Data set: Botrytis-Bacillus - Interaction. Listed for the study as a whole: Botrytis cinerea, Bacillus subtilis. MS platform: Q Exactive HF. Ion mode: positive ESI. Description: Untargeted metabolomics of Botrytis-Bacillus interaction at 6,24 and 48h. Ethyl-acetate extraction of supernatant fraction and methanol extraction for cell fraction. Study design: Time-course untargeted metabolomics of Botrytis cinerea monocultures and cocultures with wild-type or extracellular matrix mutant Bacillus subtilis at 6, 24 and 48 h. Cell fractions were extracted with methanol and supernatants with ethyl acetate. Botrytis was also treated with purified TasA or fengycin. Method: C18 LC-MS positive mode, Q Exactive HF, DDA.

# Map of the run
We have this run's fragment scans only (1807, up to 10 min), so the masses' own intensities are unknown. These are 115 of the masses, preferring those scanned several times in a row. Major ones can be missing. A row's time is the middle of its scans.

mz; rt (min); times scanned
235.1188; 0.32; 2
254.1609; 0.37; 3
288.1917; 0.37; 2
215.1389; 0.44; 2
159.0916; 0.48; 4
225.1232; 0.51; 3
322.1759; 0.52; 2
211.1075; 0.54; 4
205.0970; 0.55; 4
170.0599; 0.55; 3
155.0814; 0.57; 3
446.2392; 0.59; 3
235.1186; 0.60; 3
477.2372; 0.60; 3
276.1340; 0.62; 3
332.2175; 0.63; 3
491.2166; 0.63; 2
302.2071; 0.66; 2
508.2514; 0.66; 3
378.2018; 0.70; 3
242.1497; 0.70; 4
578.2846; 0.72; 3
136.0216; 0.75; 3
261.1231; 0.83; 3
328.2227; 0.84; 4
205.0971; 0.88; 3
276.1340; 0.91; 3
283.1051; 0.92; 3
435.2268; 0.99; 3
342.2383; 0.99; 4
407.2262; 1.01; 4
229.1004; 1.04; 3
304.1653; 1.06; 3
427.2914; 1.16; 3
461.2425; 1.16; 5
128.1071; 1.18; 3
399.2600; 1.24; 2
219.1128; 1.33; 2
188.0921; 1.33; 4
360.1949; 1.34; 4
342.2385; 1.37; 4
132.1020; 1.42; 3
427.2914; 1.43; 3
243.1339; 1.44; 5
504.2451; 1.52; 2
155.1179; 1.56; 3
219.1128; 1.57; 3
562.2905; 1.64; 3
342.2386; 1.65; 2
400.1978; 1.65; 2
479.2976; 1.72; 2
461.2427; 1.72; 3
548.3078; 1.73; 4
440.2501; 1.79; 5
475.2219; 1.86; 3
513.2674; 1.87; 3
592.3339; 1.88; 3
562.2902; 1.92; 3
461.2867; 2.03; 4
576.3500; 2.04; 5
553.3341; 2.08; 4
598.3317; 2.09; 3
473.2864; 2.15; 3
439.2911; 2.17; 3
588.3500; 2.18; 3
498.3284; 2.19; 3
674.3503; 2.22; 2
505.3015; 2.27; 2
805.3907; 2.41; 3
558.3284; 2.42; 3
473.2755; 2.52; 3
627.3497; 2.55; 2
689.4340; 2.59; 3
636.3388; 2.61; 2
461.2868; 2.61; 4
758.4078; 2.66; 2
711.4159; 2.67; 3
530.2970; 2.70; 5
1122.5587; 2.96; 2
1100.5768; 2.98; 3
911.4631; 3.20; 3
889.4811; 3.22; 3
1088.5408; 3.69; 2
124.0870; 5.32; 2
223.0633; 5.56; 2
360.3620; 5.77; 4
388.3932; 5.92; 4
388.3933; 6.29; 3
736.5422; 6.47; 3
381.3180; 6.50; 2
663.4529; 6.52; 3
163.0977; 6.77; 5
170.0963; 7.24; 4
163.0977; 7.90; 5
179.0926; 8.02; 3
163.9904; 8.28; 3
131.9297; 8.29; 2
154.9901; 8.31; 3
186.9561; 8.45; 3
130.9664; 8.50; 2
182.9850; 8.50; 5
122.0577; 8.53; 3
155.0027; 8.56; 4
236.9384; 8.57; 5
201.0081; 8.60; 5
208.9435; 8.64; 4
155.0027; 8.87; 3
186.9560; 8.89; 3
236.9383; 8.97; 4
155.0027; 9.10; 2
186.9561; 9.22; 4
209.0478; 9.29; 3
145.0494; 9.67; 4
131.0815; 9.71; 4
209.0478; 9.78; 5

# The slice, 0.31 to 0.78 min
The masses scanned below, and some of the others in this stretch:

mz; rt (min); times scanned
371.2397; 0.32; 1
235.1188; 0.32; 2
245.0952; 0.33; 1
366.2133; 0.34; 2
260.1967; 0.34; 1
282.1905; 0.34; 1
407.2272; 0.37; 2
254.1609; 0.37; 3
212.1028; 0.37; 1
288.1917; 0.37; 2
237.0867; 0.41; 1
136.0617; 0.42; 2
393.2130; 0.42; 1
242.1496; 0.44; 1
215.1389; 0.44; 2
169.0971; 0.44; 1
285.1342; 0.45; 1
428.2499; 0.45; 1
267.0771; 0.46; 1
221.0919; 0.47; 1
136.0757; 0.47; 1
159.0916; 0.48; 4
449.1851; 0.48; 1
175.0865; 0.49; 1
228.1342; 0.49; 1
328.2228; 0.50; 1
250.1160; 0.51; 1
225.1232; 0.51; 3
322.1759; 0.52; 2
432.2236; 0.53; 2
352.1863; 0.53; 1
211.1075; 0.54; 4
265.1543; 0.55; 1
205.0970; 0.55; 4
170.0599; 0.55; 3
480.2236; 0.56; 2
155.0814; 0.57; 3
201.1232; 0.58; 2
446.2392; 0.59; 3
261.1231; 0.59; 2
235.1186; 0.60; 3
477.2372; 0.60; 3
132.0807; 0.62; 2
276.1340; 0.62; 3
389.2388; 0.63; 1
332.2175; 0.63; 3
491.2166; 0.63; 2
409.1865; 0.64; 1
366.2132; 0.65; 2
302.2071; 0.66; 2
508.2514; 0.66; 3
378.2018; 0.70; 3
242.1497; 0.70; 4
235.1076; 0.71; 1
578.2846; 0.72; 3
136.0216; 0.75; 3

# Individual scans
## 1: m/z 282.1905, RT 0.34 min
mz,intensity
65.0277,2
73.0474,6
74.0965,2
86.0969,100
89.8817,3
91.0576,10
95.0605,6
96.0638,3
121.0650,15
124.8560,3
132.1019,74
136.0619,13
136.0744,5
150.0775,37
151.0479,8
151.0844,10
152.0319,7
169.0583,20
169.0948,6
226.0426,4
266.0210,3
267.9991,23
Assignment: Small ions: 132.1019 C6H14NO2+, 121.0650 C8H9O+, 86.0969 C5H12N+.

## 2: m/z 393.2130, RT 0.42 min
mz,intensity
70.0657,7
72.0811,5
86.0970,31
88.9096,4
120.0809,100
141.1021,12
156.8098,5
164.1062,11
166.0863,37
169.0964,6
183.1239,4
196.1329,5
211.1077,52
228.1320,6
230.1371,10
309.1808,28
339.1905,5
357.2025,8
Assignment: Tentatively Asn-Leu-Phe, CC(C)CC(NC(=O)C(N)CC(N)=O)C(=O)NC(Cc1ccccc1)C(=O)O or a related isomer (C19H28N4O5, [M+H]+). (p = 0.51).
Peaks: m/z 309.1808 C16H25N2O4+; m/z 211.1077 C10H15N2O3+; m/z 196.1329 C11H18NO2+; m/z 183.1239 C8H15N4O+; m/z 169.0964 C8H13N2O2+; m/z 166.0863 C9H12NO2+; m/z 141.1021 C7H13N2O+; m/z 120.0809 C8H10N+; m/z 86.0970 C5H12N+; m/z 72.0811 C4H10N+; m/z 70.0657 C4H8N+
Structure candidates for C19H28N4O5 [M+H]+, most likely first: Asn-Leu-Phe, CC(C)CC(NC(=O)C(N)CC(N)=O)C(=O)NC(Cc1ccccc1)C(=O)O 0.11; none of these 0.89

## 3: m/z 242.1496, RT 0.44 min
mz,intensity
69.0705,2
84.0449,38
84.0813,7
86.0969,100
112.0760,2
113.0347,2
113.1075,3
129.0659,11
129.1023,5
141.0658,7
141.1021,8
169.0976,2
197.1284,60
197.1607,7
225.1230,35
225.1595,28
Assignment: Tentatively CC(C)CC1NC(=O)C(CCC(N)=O)NC1=O or a related isomer (C11H19N3O3, [M+H]+). (p = 0.62).
Peaks: m/z 225.1230 C11H17N2O3+; m/z 197.1284 C10H17N2O2+; m/z 141.1021 C7H13N2O+; m/z 141.0658 C6H9N2O2+; m/z 129.1023 C6H13N2O+; m/z 129.0659 C5H9N2O2+; m/z 86.0969 C5H12N+; m/z 84.0813 C5H10N+; m/z 84.0449 C4H6NO+

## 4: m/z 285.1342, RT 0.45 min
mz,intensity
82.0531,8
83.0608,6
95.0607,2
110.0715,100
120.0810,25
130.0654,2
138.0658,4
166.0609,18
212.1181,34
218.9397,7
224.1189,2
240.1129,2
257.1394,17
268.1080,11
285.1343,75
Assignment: Likely CYCLO(-HIS-PHE), O=C1NC(Cc2cnc[nH]2)C(=O)NC1Cc1ccccc1 or a close isomer (C15H16N4O2, [M+H]+). (p = 0.71).
Peaks: m/z 285.1343 C15H17N4O2+ (precursor); m/z 268.1080 C15H14N3O2+; m/z 257.1394 C14H17N4O+; m/z 212.1181 C13H14N3+; m/z 166.0609 C7H8N3O2+; m/z 120.0810 C8H10N+; m/z 110.0715 C5H8N3+; m/z 83.0608 C4H7N2+

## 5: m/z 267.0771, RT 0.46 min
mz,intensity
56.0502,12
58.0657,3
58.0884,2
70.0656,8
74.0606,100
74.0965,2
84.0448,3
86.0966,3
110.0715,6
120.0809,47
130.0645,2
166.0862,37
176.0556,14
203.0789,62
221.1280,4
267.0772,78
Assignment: Ion formula probably C10H16N2NaO3S+. (p = 0.70).
Peaks: m/z 267.0772 C10H16N2NaO3S+ (precursor); m/z 203.0789 C9H12N2NaO2+; m/z 176.0556 C7H9N2NaO2+•; m/z 166.0862 C9H12NO2+; m/z 120.0809 C8H10N+; m/z 74.0606 C3H8NO+; m/z 70.0656 C4H8N+; m/z 56.0502 C3H6N+
Structure candidates for C10H16N2O3S [M+Na]+, most likely first: Cyclo(L-Pro-OMet), C[S+]([O-])CCC1NC(=O)C2CCCN2C1=O 0.49; none of these 0.51

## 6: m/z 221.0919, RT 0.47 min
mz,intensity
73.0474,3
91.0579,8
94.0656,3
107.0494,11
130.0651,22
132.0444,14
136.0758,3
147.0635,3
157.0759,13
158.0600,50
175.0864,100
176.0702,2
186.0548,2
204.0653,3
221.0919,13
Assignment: Tentatively Oxindolylalanine, NC(CC1C(=O)Nc2ccccc21)C(=O)O (C11H12N2O3, [M+H]+). (p = 0.64). Likely class: Indoles and derivatives.
Peaks: m/z 221.0919 C11H13N2O3+ (precursor); m/z 175.0864 C10H11N2O+; m/z 158.0600 C10H8NO+; m/z 157.0759 C10H9N2+; m/z 132.0444 C8H6NO+; m/z 130.0651 C9H8N+; m/z 107.0494 C7H7O+
Structure candidates for C11H12N2O3 [M+H]+, most likely first: Oxindolylalanine, NC(CC1C(=O)Nc2ccccc21)C(=O)O 0.64; O=C(O)C1CC2c3ccccc3NOC2N1 0.04; 2-(3-amino-2-oxo-3,4-dihydro-1H-quinolin-4-yl)acetic acid, NC1C(=O)Nc2ccccc2C1CC(=O)O 0.04; O=C(O)C1CC2(O)c3ccccc3NC2N1 0.03; none of these 0.25

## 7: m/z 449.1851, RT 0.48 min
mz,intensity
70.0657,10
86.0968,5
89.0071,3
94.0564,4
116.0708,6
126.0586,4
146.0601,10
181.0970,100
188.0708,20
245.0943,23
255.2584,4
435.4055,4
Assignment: Small ions: 116.0708 C5H10NO2+, 86.0968 C5H12N+.

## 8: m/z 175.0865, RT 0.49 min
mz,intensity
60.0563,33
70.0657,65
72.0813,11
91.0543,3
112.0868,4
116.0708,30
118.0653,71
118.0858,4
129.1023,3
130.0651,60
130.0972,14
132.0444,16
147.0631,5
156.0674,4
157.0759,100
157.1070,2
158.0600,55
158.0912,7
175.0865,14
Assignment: The ion is C10H11N2O+. Possibly formed in the source. (p = 0.98).
Peaks: m/z 175.0865 C10H11N2O+ (precursor); m/z 158.0600 C10H8NO+; m/z 157.0759 C10H9N2+; m/z 132.0444 C8H6NO+; m/z 130.0651 C9H8N+; m/z 118.0653 C8H8N+; m/z 70.0657 C4H8N+

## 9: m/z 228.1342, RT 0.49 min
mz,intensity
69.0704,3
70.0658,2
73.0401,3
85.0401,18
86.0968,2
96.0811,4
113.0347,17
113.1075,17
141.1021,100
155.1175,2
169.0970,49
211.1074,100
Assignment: Ion C10H18N3O3+, likely [M+H]+ of C10H17N3O3; structure open. (p = 0.90). Likely class: Carboxylic acids and derivatives.
Peaks: m/z 211.1074 C10H15N2O3+; m/z 169.0970 C8H13N2O2+; m/z 141.1021 C7H13N2O+; m/z 113.1075 C6H13N2+; m/z 113.0347 C4H5N2O2+; m/z 96.0811 C6H10N+; m/z 85.0401 C3H5N2O+
Structure candidates for C10H17N3O3 [M+H]+, most likely first: Cordycedipeptide A, CCC(C)C1NC(=O)C(CC(N)=O)NC1=O 0.39; CC(C)CC1NC(=O)C(CC(N)=O)NC1=O 0.20; none of these 0.41

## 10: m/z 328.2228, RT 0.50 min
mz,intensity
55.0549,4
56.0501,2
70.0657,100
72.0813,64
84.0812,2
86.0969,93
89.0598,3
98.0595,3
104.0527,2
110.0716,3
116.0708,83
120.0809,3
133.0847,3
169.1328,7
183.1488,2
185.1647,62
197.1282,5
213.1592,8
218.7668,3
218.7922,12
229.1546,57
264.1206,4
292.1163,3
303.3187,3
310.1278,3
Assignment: Ion C16H30N3O4+, likely [M+H]+ of C16H29N3O4; structure open. (p = 0.97). Likely class: Carboxylic acids and derivatives.
Peaks: m/z 229.1546 C11H21N2O3+; m/z 213.1592 C11H21N2O2+; m/z 197.1282 C10H17N2O2+; m/z 185.1647 C10H21N2O+; m/z 169.1328 C9H17N2O+; m/z 116.0708 C5H10NO2+; m/z 86.0969 C5H12N+; m/z 72.0813 C4H10N+; m/z 70.0657 C4H8N+
Structure candidates for C16H29N3O4 [M+H]+, most likely first: Ile-Val-Pro, CCC(C)C(N)C(=O)NC(C(=O)N1CCCC1C(=O)O)C(C)C 0.14; Leu-Val-Pro, CC(C)CC(N)C(=O)NC(C(=O)N1CCCC1C(=O)O)C(C)C 0.06; Val-Ile-Pro, CCC(C)C(NC(=O)C(N)C(C)C)C(=O)N1CCCC1C(=O)O 0.06; none of these 0.74

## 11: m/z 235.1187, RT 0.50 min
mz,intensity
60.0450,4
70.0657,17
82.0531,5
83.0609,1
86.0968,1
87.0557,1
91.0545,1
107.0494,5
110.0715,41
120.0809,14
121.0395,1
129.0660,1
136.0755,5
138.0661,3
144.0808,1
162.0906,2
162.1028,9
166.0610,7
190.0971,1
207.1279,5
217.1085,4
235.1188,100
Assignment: The ion is C11H15N4O2+. (p = 1.00).
Peaks: m/z 235.1188 C11H15N4O2+ (precursor); m/z 217.1085 C11H13N4O+; m/z 166.0610 C7H8N3O2+; m/z 162.1028 C9H12N3+; m/z 138.0661 C6H8N3O+; m/z 136.0755 C8H10NO+; m/z 120.0809 C8H10N+; m/z 110.0715 C5H8N3+; m/z 107.0494 C7H7O+; m/z 70.0657 C4H8N+; m/z 60.0450 C2H6NO+

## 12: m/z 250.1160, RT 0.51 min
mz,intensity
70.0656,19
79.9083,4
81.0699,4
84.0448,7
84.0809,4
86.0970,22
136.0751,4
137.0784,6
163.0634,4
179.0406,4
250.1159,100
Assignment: Elutes with scan 9, and the two masses fit one molecule, C10H17N3O3, as [M+H]+ there and [M+Na]+ here. So this ion is probably C10H17N3NaO3+.
Peaks: m/z 250.1159 C10H17N3NaO3+ (precursor); m/z 163.0634 C9H9NO2+•; m/z 136.0751 C8H10NO+; m/z 86.0970 C5H12N+; m/z 84.0809 C5H10N+; m/z 84.0448 C4H6NO+; m/z 81.0699 C6H9+; m/z 70.0656 C4H8N+

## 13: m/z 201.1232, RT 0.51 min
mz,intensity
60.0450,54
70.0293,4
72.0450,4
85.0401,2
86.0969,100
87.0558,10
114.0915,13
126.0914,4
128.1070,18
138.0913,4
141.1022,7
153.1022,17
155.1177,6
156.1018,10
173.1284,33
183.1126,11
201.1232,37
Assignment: Ion C9H17N2O3+, likely [M+H]+ of C9H16N2O3; structure open. (p = 0.90).
Peaks: m/z 201.1232 C9H17N2O3+ (precursor); m/z 183.1126 C9H15N2O2+; m/z 173.1284 C8H17N2O2+; m/z 156.1018 C8H14NO2+; m/z 155.1177 C8H15N2O+; m/z 153.1022 C8H13N2O+; m/z 141.1022 C7H13N2O+; m/z 128.1070 C7H14NO+; m/z 126.0914 C7H12NO+; m/z 114.0915 C6H12NO+; m/z 87.0558 C3H7N2O+; m/z 86.0969 C5H12N+; m/z 72.0450 C3H6NO+; m/z 60.0450 C2H6NO+

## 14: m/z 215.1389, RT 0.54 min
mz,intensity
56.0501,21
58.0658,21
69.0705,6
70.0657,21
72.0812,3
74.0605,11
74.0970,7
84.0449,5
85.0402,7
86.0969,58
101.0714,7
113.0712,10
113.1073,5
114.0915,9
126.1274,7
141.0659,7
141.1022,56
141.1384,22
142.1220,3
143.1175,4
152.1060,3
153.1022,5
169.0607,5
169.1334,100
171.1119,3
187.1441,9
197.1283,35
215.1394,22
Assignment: The ion is C10H19N2O3+. (p = 1.00).
Peaks: m/z 215.1394 C10H19N2O3+ (precursor); m/z 197.1283 C10H17N2O2+; m/z 187.1441 C9H19N2O2+; m/z 169.1334 C9H17N2O+; m/z 153.1022 C8H13N2O+; m/z 141.1384 C8H17N2+; m/z 141.1022 C7H13N2O+; m/z 141.0659 C6H9N2O2+; m/z 126.1274 C8H16N+; m/z 114.0915 C6H12NO+; m/z 113.1073 C6H13N2+; m/z 113.0712 C5H9N2O+; m/z 101.0714 C4H9N2O+; m/z 86.0969 C5H12N+; m/z 85.0402 C3H5N2O+; m/z 84.0449 C4H6NO+; m/z 74.0970 C4H12N+; m/z 74.0605 C3H8NO+; m/z 70.0657 C4H8N+; m/z 69.0705 C5H9+; m/z 58.0658 C3H8N+; m/z 56.0501 C3H6N+

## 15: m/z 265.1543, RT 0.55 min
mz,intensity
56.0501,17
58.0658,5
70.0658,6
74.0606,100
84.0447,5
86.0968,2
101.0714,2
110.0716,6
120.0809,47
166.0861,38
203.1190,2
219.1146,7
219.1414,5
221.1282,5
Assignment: The ion is C14H21N2O3+. (p = 0.97).
Peaks: m/z 221.1282 C12H17N2O2+; m/z 166.0861 C9H12NO2+; m/z 120.0809 C8H10N+; m/z 84.0447 C4H6NO+; m/z 74.0606 C3H8NO+; m/z 70.0658 C4H8N+; m/z 58.0658 C3H8N+; m/z 56.0501 C3H6N+

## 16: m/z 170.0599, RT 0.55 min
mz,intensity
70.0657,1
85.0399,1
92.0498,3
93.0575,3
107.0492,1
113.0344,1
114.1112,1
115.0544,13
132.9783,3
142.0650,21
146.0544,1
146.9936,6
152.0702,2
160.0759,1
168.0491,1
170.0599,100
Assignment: The ion is C11H8NO+. (p = 1.00).
Peaks: m/z 170.0599 C11H8NO+ (precursor); m/z 142.0650 C10H8N+; m/z 115.0544 C9H7+
Structure candidates for C11H9NO2 [M+H-H2O]+, most likely first: 3-amino-2-naphthoic acid, Nc1cc2ccccc2cc1C(=O)O 0.50; Indoleacrylic acid, O=C(O)C=Cc1c[nH]c2ccccc12 0.15; none of these 0.35

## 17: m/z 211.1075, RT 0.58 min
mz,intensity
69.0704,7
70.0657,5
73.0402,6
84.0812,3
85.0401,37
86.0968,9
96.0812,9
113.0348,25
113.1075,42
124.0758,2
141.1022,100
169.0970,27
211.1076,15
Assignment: Elutes with scan 9, and together they fit one molecule, C10H17N3O3, as [M+H]+ there and [M+H-NH3]+ here. The ion is then C10H15N2O3+.
Peaks: m/z 211.1076 C10H15N2O3+ (precursor); m/z 169.0970 C8H13N2O2+; m/z 141.1022 C7H13N2O+; m/z 113.1075 C6H13N2+; m/z 113.0348 C4H5N2O2+; m/z 96.0812 C6H10N+; m/z 86.0968 C5H12N+; m/z 85.0401 C3H5N2O+; m/z 73.0402 C2H5N2O+; m/z 70.0657 C4H8N+; m/z 69.0704 C5H9+
Structure candidates for C10H14N2O3 [M+H]+, most likely first: 1-acetyl-3-(2-methylpropylidene)piperazine-2,5-dione, CC(=O)N1CC(=O)NC(=CC(C)C)C1=O 0.16; none of these 0.84

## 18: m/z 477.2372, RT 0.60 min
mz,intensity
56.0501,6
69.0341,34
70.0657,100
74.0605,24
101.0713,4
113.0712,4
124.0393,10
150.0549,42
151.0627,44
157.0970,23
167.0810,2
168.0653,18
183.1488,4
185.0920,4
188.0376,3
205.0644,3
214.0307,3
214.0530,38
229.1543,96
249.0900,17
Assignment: The ion is C20H37N4O7S+. (p = 0.97).
Peaks: m/z 229.1543 C11H21N2O3+; m/z 214.0530 C9H12NO3S+; m/z 168.0653 C8H10NO3+; m/z 157.0970 C7H13N2O2+; m/z 151.0627 C8H9NO2+•; m/z 150.0549 C8H8NO2+; m/z 124.0393 C6H6NO2+; m/z 113.0712 C5H9N2O+; m/z 101.0713 C4H9N2O+; m/z 74.0605 C3H8NO+; m/z 70.0657 C4H8N+; m/z 69.0341 C4H5O+; m/z 56.0501 C3H6N+

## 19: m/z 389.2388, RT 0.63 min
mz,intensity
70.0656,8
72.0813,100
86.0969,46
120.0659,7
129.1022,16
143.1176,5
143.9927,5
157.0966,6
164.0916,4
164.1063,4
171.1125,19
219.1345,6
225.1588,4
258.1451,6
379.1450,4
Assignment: Ion C17H33N4O6+, likely [M+H]+ of C17H32N4O6; structure open. (p = 0.99). Likely class: Polypeptides.
Peaks: m/z 258.1451 C11H20N3O4+; m/z 219.1345 C9H19N2O4+; m/z 171.1125 C8H15N2O2+; m/z 164.1063 C10H14NO+; m/z 157.0966 C7H13N2O2+; m/z 143.9927 C4H2NO5+; m/z 143.1176 C7H15N2O+; m/z 129.1022 C6H13N2O+; m/z 120.0659 C4H10NO3+; m/z 86.0969 C5H12N+; m/z 72.0813 C4H10N+; m/z 70.0656 C4H8N+
Structure candidates for C17H32N4O6 [M+H]+, most likely first: CCC(C)C(N)C(=O)NCC(=O)NC(C(=O)NC(C(=O)O)C(C)O)C(C)C (in silico) 0.08; CC(C)CC(N)C(=O)NCC(=O)NC(C(=O)NC(C(=O)O)C(C)O)C(C)C (in silico) 0.06; none of these 0.86

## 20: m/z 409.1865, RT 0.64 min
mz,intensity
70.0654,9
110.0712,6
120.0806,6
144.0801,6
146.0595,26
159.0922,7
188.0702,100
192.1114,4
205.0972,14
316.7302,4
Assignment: The ion is C22H25N4O4+. (p = 0.99).
Peaks: m/z 205.0972 C11H13N2O2+; m/z 188.0702 C11H10NO2+; m/z 159.0922 C10H11N2+; m/z 146.0595 C9H8NO+; m/z 144.0801 C10H10N+; m/z 120.0806 C8H10N+; m/z 110.0712 C5H8N3+; m/z 70.0654 C4H8N+

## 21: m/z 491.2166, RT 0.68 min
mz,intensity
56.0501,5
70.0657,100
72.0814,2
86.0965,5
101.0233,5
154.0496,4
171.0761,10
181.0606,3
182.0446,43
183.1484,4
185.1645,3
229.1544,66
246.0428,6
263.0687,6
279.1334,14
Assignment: Ion C20H35N4O8S+, likely [M+H]+ of C20H34N4O8S; structure open. (p = 0.99).
Peaks: m/z 279.1334 C14H19N2O4+; m/z 246.0428 C9H12NO5S+; m/z 229.1544 C11H21N2O3+; m/z 182.0446 C8H8NO4+; m/z 171.0761 C7H11N2O3+; m/z 101.0233 C4H5O3+; m/z 86.0965 C5H12N+; m/z 70.0657 C4H8N+; m/z 56.0501 C3H6N+

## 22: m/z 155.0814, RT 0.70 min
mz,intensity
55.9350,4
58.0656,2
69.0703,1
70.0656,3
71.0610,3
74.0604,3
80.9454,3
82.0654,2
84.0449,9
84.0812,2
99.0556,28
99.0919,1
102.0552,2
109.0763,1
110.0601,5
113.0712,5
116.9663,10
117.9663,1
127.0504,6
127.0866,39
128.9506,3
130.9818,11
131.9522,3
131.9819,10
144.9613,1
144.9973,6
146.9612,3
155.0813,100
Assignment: The ion is C7H11N2O2+. Possibly formed in the source. (p = 0.99).
Peaks: m/z 155.0813 C7H11N2O2+ (precursor); m/z 127.0866 C6H11N2O+; m/z 127.0504 C5H7N2O2+; m/z 113.0712 C5H9N2O+; m/z 110.0601 C6H8NO+; m/z 102.0552 C4H8NO2+; m/z 99.0556 C4H7N2O+; m/z 84.0449 C4H6NO+; m/z 82.0654 C5H8N+; m/z 74.0604 C3H8NO+; m/z 71.0610 C3H7N2+; m/z 70.0656 C4H8N+; m/z 58.0656 C3H8N+

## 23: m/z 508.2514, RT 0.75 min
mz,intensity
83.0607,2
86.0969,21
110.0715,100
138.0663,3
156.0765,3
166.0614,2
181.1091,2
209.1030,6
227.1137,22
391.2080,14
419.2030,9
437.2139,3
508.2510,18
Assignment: Ion C22H34N7O7+, likely [M+H]+ of C22H33N7O7; structure open. (p = 0.96).
Peaks: m/z 508.2510 C22H34N7O7+ (precursor); m/z 419.2030 C19H27N6O5+; m/z 110.0715 C5H8N3+; m/z 86.0969 C5H12N+
Structure candidates for C22H33N7O7 [M+H]+, most likely first: CCC(C)C(NC(=O)CNC(=O)C1CCC(=O)N1)C(=O)NC(Cc1cnc[nH]1)C(=O)NC(C)C(=O)O (in silico) 0.21; none of these 0.79

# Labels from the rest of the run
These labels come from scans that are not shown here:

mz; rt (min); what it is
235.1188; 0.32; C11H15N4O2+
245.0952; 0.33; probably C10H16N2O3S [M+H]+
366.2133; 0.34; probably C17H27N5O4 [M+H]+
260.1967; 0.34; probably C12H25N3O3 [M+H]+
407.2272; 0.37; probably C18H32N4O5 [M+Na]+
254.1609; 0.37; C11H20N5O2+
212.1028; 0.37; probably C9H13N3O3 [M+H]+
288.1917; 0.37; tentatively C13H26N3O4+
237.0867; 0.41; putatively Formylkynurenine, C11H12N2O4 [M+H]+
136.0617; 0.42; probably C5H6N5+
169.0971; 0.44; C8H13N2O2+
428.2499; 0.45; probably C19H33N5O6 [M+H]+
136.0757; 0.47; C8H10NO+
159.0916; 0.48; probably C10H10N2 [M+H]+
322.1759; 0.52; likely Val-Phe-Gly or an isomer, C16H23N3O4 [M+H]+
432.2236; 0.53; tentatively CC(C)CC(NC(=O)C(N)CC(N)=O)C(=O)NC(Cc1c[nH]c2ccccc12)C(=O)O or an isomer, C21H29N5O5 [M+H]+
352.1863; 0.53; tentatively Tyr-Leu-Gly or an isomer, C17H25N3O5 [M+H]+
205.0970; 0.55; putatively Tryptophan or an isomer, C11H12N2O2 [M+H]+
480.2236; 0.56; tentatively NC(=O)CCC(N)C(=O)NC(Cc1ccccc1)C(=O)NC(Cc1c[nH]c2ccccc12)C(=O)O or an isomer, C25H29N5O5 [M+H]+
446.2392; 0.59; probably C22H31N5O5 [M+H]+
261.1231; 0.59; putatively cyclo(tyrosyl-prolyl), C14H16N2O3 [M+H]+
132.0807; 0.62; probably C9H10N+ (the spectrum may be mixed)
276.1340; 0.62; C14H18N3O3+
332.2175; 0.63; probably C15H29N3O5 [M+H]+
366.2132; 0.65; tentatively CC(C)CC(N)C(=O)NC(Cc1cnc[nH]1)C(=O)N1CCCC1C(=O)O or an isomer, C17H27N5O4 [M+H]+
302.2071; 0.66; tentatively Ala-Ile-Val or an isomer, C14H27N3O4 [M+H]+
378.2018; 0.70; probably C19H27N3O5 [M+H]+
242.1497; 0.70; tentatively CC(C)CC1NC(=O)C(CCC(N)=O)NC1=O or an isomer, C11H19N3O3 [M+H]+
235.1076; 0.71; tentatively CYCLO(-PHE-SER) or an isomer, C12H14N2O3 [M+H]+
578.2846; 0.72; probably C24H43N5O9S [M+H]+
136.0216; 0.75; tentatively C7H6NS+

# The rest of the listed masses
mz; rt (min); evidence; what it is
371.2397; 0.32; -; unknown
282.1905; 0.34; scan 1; unknown
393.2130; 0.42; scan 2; tentatively Asn-Leu-Phe or an isomer, C19H28N4O5 [M+H]+
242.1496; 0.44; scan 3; tentatively CC(C)CC1NC(=O)C(CCC(N)=O)NC1=O or an isomer, C11H19N3O3 [M+H]+
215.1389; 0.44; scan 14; C10H19N2O3+
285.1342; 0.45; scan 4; likely CYCLO(-HIS-PHE) or an isomer, C15H16N4O2 [M+H]+
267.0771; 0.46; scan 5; tentatively C10H16N2NaO3S+
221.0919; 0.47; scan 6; tentatively Oxindolylalanine, C11H12N2O3 [M+H]+
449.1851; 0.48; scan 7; unknown
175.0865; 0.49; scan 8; C10H11N2O+
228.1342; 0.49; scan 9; probably C10H17N3O3 [M+H]+
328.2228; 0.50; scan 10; probably C16H29N3O4 [M+H]+
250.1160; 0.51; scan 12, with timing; probably [M+Na]+ of the molecule that gives 228.1342 (C10H17N3O3)
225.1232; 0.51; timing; probably [M+H-NH3]+ of the molecule that gives 242.1496 (tentatively CC(C)CC1NC(=O)C(CCC(N)=O)NC1=O or an isomer)
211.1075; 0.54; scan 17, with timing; probably [M+H-NH3]+ of the molecule that gives 228.1342 (C10H17N3O3)
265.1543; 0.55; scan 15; C14H21N2O3+
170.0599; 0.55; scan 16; C11H8NO+
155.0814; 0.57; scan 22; C7H11N2O2+
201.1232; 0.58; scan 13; probably C9H16N2O3 [M+H]+
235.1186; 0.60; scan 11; C11H15N4O2+
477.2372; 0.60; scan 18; C20H37N4O7S+
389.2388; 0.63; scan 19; probably C17H32N4O6 [M+H]+
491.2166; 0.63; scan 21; probably C20H34N4O8S [M+H]+
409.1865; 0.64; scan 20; C22H25N4O4+
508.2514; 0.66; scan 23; probably C22H33N7O7 [M+H]+

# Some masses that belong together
- At 0.44 min, 2 masses probably come from one molecule, tentatively CC(C)CC1NC(=O)C(CCC(N)=O)NC1=O or an isomer (C11H19N3O3): 242.1496 [M+H]+ and 225.1232 [M+H-NH3]+.
- At 0.49 min, 3 masses probably come from one molecule, C10H17N3O3: 228.1342 [M+H]+, 250.1160 [M+Na]+ and 211.1075 [M+H-NH3]+.